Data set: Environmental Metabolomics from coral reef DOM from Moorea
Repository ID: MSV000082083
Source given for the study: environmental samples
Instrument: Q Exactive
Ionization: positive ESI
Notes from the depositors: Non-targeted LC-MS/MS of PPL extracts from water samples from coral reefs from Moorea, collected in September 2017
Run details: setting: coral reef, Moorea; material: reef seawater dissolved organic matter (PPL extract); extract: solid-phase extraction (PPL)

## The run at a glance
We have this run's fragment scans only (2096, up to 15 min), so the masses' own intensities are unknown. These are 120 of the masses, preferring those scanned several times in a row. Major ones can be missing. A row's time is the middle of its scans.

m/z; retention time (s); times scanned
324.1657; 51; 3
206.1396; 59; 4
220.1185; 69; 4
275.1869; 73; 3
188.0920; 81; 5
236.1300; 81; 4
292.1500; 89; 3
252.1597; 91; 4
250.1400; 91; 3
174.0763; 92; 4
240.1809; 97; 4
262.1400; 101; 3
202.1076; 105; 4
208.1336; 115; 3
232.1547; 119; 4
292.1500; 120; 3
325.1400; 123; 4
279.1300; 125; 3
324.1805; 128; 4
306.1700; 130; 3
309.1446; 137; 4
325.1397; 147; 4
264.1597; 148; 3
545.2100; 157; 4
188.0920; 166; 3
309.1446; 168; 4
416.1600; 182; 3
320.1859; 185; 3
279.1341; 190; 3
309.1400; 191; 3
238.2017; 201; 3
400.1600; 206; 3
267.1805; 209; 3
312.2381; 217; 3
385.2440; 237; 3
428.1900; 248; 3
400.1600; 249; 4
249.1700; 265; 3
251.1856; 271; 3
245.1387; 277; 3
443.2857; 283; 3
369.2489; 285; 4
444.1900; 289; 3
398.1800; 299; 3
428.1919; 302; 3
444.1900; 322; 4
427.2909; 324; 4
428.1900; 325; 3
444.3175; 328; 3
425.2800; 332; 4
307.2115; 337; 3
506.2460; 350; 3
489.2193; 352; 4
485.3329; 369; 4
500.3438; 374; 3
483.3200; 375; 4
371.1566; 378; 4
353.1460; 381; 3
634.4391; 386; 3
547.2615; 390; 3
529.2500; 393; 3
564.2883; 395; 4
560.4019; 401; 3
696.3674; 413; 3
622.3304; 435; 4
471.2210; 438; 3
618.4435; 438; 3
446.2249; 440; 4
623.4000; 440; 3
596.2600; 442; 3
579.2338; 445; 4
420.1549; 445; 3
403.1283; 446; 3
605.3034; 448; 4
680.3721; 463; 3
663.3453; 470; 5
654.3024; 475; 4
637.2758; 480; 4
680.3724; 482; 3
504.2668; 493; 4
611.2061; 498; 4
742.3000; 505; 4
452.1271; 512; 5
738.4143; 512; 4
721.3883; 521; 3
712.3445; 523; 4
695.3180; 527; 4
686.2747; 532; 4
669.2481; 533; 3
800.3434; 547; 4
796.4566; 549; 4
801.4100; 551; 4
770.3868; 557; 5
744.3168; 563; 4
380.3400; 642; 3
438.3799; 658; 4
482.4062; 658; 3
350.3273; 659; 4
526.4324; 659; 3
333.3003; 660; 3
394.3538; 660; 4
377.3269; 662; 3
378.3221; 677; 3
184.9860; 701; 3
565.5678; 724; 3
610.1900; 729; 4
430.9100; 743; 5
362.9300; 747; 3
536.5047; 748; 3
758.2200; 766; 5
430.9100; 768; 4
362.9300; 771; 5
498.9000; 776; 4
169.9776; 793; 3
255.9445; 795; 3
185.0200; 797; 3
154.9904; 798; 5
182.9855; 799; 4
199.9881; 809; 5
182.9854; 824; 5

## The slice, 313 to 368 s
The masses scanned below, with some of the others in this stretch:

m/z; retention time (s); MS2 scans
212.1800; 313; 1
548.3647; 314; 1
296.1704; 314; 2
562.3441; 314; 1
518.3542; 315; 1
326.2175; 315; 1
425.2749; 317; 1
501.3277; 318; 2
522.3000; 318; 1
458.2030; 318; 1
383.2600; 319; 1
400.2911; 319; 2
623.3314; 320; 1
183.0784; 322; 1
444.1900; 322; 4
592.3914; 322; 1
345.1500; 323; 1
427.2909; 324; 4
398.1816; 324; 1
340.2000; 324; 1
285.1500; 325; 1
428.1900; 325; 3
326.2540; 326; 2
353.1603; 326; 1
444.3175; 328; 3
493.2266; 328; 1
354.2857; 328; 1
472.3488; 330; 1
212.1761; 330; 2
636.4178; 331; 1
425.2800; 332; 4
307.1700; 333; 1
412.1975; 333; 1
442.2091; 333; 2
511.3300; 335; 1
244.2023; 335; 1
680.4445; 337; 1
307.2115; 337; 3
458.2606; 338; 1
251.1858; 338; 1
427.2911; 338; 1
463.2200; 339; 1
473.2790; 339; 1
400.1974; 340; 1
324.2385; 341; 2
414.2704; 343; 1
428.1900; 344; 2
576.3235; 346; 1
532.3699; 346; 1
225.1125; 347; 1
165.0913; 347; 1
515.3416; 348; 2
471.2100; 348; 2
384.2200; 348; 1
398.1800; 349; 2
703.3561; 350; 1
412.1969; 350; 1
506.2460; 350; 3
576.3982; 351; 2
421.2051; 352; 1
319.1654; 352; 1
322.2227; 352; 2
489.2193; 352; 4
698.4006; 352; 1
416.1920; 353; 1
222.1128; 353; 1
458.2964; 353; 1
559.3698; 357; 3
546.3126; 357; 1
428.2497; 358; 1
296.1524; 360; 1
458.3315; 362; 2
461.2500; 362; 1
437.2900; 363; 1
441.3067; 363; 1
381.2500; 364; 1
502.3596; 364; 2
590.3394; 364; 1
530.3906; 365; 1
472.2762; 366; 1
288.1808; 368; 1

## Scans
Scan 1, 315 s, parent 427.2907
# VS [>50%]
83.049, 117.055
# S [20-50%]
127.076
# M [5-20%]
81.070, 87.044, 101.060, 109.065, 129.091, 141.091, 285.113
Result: Tentative composition C20H43O9+. (p = 0.52).
Ranked candidates for C20H42O9 [M+H]+:
CCOC(COCC(OC)(OCC)C(C)(O)C(O)CC)(OC)C(C)(O)C(O)CC (0.13)
not listed (0.87)

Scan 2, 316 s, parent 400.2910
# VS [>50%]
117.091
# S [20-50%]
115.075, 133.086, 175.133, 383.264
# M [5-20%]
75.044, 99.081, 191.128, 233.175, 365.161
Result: Likely formula C18H38O8 ([M+NH4]+, ion C18H42NO8+). (p = 0.95).
Ranked candidates for C18H38O8 [M+NH4]+:
CC(CO)OCC(C)OCC(C)OCC(C)OCC(C)OCC(O)CO (in silico) (0.07)
CC(O)COC(C)COC(C)COC(C)COC(C)COCC(O)CO (in silico) (0.04)
not listed (0.89)

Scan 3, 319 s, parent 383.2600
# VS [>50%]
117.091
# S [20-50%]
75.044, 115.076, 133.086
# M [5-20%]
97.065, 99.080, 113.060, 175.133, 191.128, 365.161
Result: Small ions: 133.086 C6H13O3+, 117.091 C6H13O2+, 115.076 C6H11O2+, 97.065 C6H9O+, 75.044 C3H7O2+. Commonly read as 133.086 (polyethylene glycol unit), though other structures fit. Formula candidates: C25H35O3+, score 0.22.

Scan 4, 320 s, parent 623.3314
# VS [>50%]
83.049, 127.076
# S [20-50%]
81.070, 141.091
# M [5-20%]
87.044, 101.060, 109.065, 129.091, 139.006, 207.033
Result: Small ions: 141.091 C8H13O2+, 127.076 C7H11O2+, 87.044 C4H7O2+, 83.049 C5H7O+, 81.070 C6H9+.

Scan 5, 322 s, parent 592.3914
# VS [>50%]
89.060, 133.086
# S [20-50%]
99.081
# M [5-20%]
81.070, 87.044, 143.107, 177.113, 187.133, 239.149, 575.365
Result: Likely formula C26H54O13 ([M+NH4]+, ion C26H58NO13+). (p = 0.99) Likely class: Organooxygen compounds.

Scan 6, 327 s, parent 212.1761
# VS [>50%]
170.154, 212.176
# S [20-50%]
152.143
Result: Ion formula C11H22N3O+; adduct and structure open. (p = 0.98)

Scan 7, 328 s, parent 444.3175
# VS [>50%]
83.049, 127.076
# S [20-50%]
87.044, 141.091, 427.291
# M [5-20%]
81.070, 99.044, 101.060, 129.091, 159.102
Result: Mass differences fit NH3 to 427.291. [M+NH4]+ of C20H42O9; a weak lead is CC(O)COCC(COCC(C)O)(COCC(C)O)COCC(C)OCC(C)O or something close to it. (p = 0.51). Likely class: Organooxygen compounds.
Ranked candidates for C20H42O9 [M+NH4]+:
CC(O)COCC(COCC(C)O)(COCC(C)O)COCC(C)OCC(C)O (0.33)
CC(O)COCC(CO)(COCC(C)OCC(C)O)COCC(C)OCC(C)O (0.14)
not listed (0.53)

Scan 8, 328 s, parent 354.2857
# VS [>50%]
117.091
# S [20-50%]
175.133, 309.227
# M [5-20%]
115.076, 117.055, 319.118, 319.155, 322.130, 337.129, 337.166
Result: Mass differences fit C2H7N to 309.227. Likely formula C17H36O6 ([M+NH4]+, ion C17H40NO6+). (p = 0.89). Likely class: Organooxygen compounds.
Ranked candidates for C17H36O6 [M+NH4]+:
CCOCC(C)OCC(C)OCC(C)OCC(C)OCC(C)O (0.43)
CCOC(C)COC(C)COC(C)COC(C)COC(C)CO (0.11)
CCOCCCOCCCOCCCOCCCOCCCO (in silico) (0.03)
not listed (0.43)

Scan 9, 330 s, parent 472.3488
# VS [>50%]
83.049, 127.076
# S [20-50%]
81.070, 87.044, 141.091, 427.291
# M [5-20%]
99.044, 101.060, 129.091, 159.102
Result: Mass differences fit C2H7N to 427.291. Tentative composition C22H50NO9+. (p = 0.56)

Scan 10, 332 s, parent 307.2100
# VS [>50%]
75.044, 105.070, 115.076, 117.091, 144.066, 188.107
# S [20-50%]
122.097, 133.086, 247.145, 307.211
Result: Small ions: 133.086 C6H13O3+, 117.091 C6H13O2+, 115.076 C6H11O2+, 105.070 C8H9+, 75.044 C3H7O2+. Commonly read as 133.086 (polyethylene glycol unit), though other structures fit.

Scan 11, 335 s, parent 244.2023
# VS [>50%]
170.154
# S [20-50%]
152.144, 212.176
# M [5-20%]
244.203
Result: Ion formula C12H26N3O2+; adduct and structure open. (p = 0.98)

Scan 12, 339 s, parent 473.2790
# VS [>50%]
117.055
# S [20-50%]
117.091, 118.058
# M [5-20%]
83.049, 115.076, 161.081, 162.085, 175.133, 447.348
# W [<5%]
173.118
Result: Small ions: 161.081 C7H13O4+, 117.091 C6H13O2+, 117.055 C5H9O3+, 115.076 C6H11O2+, 83.049 C5H7O+.

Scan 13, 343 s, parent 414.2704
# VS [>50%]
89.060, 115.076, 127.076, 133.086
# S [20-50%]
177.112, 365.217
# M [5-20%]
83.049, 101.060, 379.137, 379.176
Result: Likely formula C18H36O9 ([M+NH4]+, ion C18H40NO9+). (p = 0.99)

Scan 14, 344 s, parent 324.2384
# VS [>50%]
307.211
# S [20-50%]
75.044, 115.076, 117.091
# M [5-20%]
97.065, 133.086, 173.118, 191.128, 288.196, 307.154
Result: Likely formula C15H30O6 ([M+NH4]+, ion C15H34NO6+). (p = 0.96)

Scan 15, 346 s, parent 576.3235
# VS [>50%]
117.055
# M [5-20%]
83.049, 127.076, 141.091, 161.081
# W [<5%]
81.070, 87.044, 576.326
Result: Likely formula C24H46O14 ([M+NH4]+, ion C24H50NO14+). (p = 0.95). Likely class: Carboxylic acids and derivatives.
Ranked candidates for C24H46O14 [M+NH4]+:
COC(=O)COCCOCCOCCOCCOCCOCCOCCOCCOCCOCC(=O)OC (0.50)
O=C(O)CCOCCOCCOCCOCCOCCOCCOCCOCCOCCOCCC(=O)O (0.17)
not listed (0.33)

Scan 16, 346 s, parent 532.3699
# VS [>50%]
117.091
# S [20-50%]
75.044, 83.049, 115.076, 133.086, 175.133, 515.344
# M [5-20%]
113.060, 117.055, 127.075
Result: Likely formula C24H50O11 ([M+NH4]+, ion C24H54NO11+). (p = 0.98)

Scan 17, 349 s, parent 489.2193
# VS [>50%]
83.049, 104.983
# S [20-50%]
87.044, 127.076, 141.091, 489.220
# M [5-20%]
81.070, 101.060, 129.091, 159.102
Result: Small ions: 141.091 C8H13O2+, 127.076 C7H11O2+, 87.044 C4H7O2+, 83.049 C5H7O+, 81.070 C6H9+. Formula candidates: C20H41O9S2+, score 0.85. If right, neutral C20H40O9S2, [M+H]+.

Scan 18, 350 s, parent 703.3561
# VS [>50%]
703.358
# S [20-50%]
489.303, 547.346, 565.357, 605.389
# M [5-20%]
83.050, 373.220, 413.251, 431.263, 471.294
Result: Small ions: 83.050 C5H7O+.

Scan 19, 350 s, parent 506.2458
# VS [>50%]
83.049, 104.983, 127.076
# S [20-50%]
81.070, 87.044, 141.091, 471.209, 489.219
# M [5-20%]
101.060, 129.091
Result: Mass differences fit NH3 to 489.219, H2O + NH3 to 471.209. Tentative composition C20H44NO9S2+. (p = 0.61)

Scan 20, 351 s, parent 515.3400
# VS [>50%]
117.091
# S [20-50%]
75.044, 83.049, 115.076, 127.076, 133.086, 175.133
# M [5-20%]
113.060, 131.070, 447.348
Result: Appears at about the same time as scan 16, and together they fit one molecule, C24H50O11, as [M+NH4]+ there and [M+H]+ here. Going by this scan only: Small ions: 133.086 C6H13O3+, 127.076 C7H11O2+, 117.091 C6H13O2+, 115.076 C6H11O2+, 83.049 C5H7O+. Commonly read as 133.086 (polyethylene glycol unit), though other structures fit. Formula candidates: C28H51O6S+, score 0.10.

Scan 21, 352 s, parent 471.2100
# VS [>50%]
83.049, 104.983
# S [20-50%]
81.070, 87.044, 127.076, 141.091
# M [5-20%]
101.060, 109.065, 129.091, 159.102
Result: Small ions: 141.091 C8H13O2+, 127.076 C7H11O2+, 87.044 C4H7O2+, 83.049 C5H7O+, 81.070 C6H9+.

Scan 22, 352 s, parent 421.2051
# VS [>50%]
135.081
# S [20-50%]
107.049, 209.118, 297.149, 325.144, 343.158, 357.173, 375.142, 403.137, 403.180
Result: Mass differences fit C6H6 to 343.158. Small ions: 135.081 C9H11O+, 107.049 C7H7O+. Formula candidates: C23H33O5S+, score 0.57.

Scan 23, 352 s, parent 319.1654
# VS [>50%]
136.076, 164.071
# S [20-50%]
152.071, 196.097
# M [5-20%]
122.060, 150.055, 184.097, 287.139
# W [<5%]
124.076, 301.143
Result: Likely formula C17H22N2O4 ([M+H]+, ion C17H23N2O4+). (p = 0.92)

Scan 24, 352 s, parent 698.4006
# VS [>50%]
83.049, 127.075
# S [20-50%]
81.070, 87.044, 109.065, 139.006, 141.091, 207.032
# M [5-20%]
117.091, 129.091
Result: Small ions: 141.091 C8H13O2+, 127.075 C7H11O2+, 87.044 C4H7O2+, 83.049 C5H7O+, 81.070 C6H9+.

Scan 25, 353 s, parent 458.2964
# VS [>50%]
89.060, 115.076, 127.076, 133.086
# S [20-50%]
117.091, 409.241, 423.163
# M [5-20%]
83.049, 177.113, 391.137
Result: Likely formula C20H40O10 ([M+NH4]+, ion C20H44NO10+). (p = 0.95)

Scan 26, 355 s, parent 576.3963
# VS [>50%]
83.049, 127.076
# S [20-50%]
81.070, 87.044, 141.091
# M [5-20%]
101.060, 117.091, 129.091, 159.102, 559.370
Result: Mass differences fit NH3 to 559.370. Likely formula C26H54O12 ([M+NH4]+, ion C26H58NO12+). (p = 0.83)

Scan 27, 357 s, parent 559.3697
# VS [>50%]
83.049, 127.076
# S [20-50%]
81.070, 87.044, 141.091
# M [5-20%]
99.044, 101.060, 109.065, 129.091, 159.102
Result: Tentative composition C26H55O12+. Another ion of the same compound would help confirm this. (p = 0.86)

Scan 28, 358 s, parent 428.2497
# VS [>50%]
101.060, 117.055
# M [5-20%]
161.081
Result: Likely formula C18H34O10 ([M+NH4]+, ion C18H38NO10+). (p = 0.94).
Ranked candidates for C18H34O10 [M+NH4]+:
COC(=O)COCCOCCOCCOCCOCCOCCOCC(C)=O (in silico) (0.07)
CCOC(=O)CCOCCOCCOCCOCCOCCOCC(=O)OC (0.06)
not listed (0.87)

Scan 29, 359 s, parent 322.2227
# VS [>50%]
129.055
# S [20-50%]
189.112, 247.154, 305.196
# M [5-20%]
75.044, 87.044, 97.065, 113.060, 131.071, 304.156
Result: Likely formula C15H28O6 ([M+NH4]+, ion C15H32NO6+). (p = 0.94)

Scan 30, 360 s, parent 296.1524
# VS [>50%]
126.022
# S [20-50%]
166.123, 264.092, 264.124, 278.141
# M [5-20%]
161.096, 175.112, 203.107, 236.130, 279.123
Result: Mass differences fit H2O to 278.141. Small ions: 166.123 C10H16NO+.

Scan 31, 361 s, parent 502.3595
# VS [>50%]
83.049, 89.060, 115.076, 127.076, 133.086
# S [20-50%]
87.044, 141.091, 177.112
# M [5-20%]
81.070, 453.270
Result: Likely formula C23H48O10 ([M+NH4]+, ion C23H52NO10+). (p = 0.94)

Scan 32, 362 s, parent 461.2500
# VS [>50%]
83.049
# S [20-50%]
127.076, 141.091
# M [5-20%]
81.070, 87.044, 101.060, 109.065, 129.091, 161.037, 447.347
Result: Tentative composition C21H37N2O9+. Another ion of the same compound would help confirm this. (p = 0.68)

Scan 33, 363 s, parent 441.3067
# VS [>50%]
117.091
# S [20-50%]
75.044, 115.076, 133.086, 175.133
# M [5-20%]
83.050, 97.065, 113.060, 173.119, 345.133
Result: Likely formula C21H44O9 ([M+H]+, ion C21H45O9+). (p = 0.95)

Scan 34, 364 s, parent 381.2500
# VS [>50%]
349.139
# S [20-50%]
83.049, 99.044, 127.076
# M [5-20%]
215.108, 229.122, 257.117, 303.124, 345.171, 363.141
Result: Small ions: 127.076 C7H11O2+, 99.044 C5H7O2+, 83.049 C5H7O+.

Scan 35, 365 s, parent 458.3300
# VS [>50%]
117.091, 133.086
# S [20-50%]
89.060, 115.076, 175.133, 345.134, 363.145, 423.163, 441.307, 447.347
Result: Appears at about the same time as scan 33, and the two masses fit one molecule, C21H44O9, as [M+H]+ there and [M+NH4]+ here. Going by this scan only: Small ions: 133.086 C6H13O3+, 117.091 C6H13O2+, 115.076 C6H11O2+, 89.060 C4H9O2+. Commonly read as 133.086 (polyethylene glycol unit), 89.060 (polyethylene glycol unit), though other structures fit.

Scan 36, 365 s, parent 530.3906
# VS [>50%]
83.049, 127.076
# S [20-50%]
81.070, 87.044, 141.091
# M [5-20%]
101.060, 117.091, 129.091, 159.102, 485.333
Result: Mass differences fit C2H7N to 485.333. Likely formula C25H52O10 ([M+NH4]+, ion C25H56NO10+). (p = 0.78)

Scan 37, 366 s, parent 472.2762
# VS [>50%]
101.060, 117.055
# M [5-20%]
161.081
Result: Likely formula C20H38O11 ([M+NH4]+, ion C20H42NO11+). (p = 0.93).
Ranked candidates for C20H38O11 [M+NH4]+:
CCOC(=O)CCOCCOCCOCCOCCOCCOCCOCC(=O)OC (0.12)
COC(=O)COCCOCCOCCOCCOCCOCCOCCOCC(C)=O (in silico) (0.05)
COC(=O)CCCOCCOCCOCCOCCOCCOCCOCC(=O)OC (in silico) (0.03)
not listed (0.80)

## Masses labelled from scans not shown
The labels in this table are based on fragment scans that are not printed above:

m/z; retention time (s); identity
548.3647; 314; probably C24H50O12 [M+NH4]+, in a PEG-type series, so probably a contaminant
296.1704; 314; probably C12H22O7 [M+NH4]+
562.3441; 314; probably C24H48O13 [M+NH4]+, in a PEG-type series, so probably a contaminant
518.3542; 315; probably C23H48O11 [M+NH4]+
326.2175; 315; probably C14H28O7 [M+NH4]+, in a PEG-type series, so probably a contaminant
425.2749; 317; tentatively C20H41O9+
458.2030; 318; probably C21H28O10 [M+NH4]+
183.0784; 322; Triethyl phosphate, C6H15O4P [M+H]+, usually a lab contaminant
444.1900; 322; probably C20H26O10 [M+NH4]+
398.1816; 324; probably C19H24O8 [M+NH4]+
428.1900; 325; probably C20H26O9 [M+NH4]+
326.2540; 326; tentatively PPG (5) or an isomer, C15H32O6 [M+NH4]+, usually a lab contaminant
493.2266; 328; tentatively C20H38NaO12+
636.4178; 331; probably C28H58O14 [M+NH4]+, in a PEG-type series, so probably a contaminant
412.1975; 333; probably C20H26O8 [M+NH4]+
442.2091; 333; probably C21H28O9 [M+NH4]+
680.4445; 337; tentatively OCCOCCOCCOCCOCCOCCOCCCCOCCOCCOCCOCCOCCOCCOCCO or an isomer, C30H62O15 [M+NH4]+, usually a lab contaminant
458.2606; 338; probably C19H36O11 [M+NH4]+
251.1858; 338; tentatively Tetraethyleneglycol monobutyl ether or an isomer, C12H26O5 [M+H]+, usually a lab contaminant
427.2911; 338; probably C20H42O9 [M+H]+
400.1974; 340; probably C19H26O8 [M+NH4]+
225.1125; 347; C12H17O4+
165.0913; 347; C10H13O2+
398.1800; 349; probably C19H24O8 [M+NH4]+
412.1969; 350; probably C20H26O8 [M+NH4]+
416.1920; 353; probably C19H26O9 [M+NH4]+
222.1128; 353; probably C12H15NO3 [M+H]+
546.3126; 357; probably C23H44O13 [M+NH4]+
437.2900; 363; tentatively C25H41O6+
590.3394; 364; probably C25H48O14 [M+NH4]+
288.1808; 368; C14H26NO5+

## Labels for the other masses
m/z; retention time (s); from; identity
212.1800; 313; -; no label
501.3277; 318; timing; probably [M+H]+ of the molecule that gives 518.3542 (C23H48O11)
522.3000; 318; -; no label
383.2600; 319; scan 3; no label
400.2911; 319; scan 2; probably C18H38O8 [M+NH4]+
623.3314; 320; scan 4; no label
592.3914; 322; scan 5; probably C26H54O13 [M+NH4]+, in a PEG-type series, so probably a contaminant
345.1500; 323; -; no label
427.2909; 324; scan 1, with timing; probably [M+H]+ of the molecule that gives 444.3175 (tentatively CC(O)COCC(COCC(C)O)(COCC(C)O)COCC(C)OCC(C)O or an isomer), usually a lab contaminant
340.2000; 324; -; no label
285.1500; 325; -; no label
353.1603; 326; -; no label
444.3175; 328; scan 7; tentatively CC(O)COCC(COCC(C)O)(COCC(C)O)COCC(C)OCC(C)O or an isomer, C20H42O9 [M+NH4]+, usually a lab contaminant
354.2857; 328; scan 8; probably C17H36O6 [M+NH4]+
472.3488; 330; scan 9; tentatively C22H50NO9+
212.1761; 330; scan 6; C11H22N3O+
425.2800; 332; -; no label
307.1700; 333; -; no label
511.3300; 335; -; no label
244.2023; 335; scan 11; C12H26N3O2+
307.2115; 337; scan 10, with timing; probably [M+H]+ of the molecule that gives 324.2385 (C15H30O6)
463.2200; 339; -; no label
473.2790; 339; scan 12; no label
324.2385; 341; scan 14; probably C15H30O6 [M+NH4]+
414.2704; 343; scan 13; probably C18H36O9 [M+NH4]+, in a PEG-type series, so probably a contaminant
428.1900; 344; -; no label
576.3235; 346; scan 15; probably C24H46O14 [M+NH4]+
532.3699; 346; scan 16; probably C24H50O11 [M+NH4]+
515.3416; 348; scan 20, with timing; probably [M+H]+ of the molecule that gives 532.3699 (C24H50O11)
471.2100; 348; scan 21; no label
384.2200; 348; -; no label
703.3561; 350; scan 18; no label
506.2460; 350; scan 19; tentatively C20H44NO9S2+
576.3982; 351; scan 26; probably C26H54O12 [M+NH4]+
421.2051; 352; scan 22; no label
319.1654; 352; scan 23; probably C17H22N2O4 [M+H]+
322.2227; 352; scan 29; probably C15H28O6 [M+NH4]+
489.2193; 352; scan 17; no label
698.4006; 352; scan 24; no label
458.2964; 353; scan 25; probably C20H40O10 [M+NH4]+, in a PEG-type series, so probably a contaminant
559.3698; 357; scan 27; tentatively C26H55O12+
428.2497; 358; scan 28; probably C18H34O10 [M+NH4]+, in a PEG-type series, so probably a contaminant
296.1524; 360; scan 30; no label
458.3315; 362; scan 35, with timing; probably [M+NH4]+ of the molecule that gives 441.3067 (C21H44O9)
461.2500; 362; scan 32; tentatively C21H37N2O9+
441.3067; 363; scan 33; probably C21H44O9 [M+H]+
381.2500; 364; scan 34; no label
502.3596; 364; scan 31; probably C23H48O10 [M+NH4]+
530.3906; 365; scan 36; probably C25H52O10 [M+NH4]+
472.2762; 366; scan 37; probably C20H38O11 [M+NH4]+, in a PEG-type series, so probably a contaminant

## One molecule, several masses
- At 315 s, 2 masses probably come from one molecule, C23H48O11: 518.3542 [M+NH4]+ and 501.3277 [M+H]+.
- At 328 s, 2 masses probably come from one molecule, tentatively CC(O)COCC(COCC(C)O)(COCC(C)O)COCC(C)OCC(C)O or an isomer (C20H42O9), usually a lab contaminant: 444.3175 [M+NH4]+ and 427.2909 [M+H]+.
- At 341 s, 2 masses probably come from one molecule, C15H30O6: 324.2385 [M+NH4]+ and 307.2115 [M+H]+.
- At 346 s, 2 masses probably come from one molecule, C24H50O11: 532.3699 [M+NH4]+ and 515.3416 [M+H]+.
- At 363 s, 2 masses probably come from one molecule, C21H44O9: 441.3067 [M+H]+ and 458.3315 [M+NH4]+.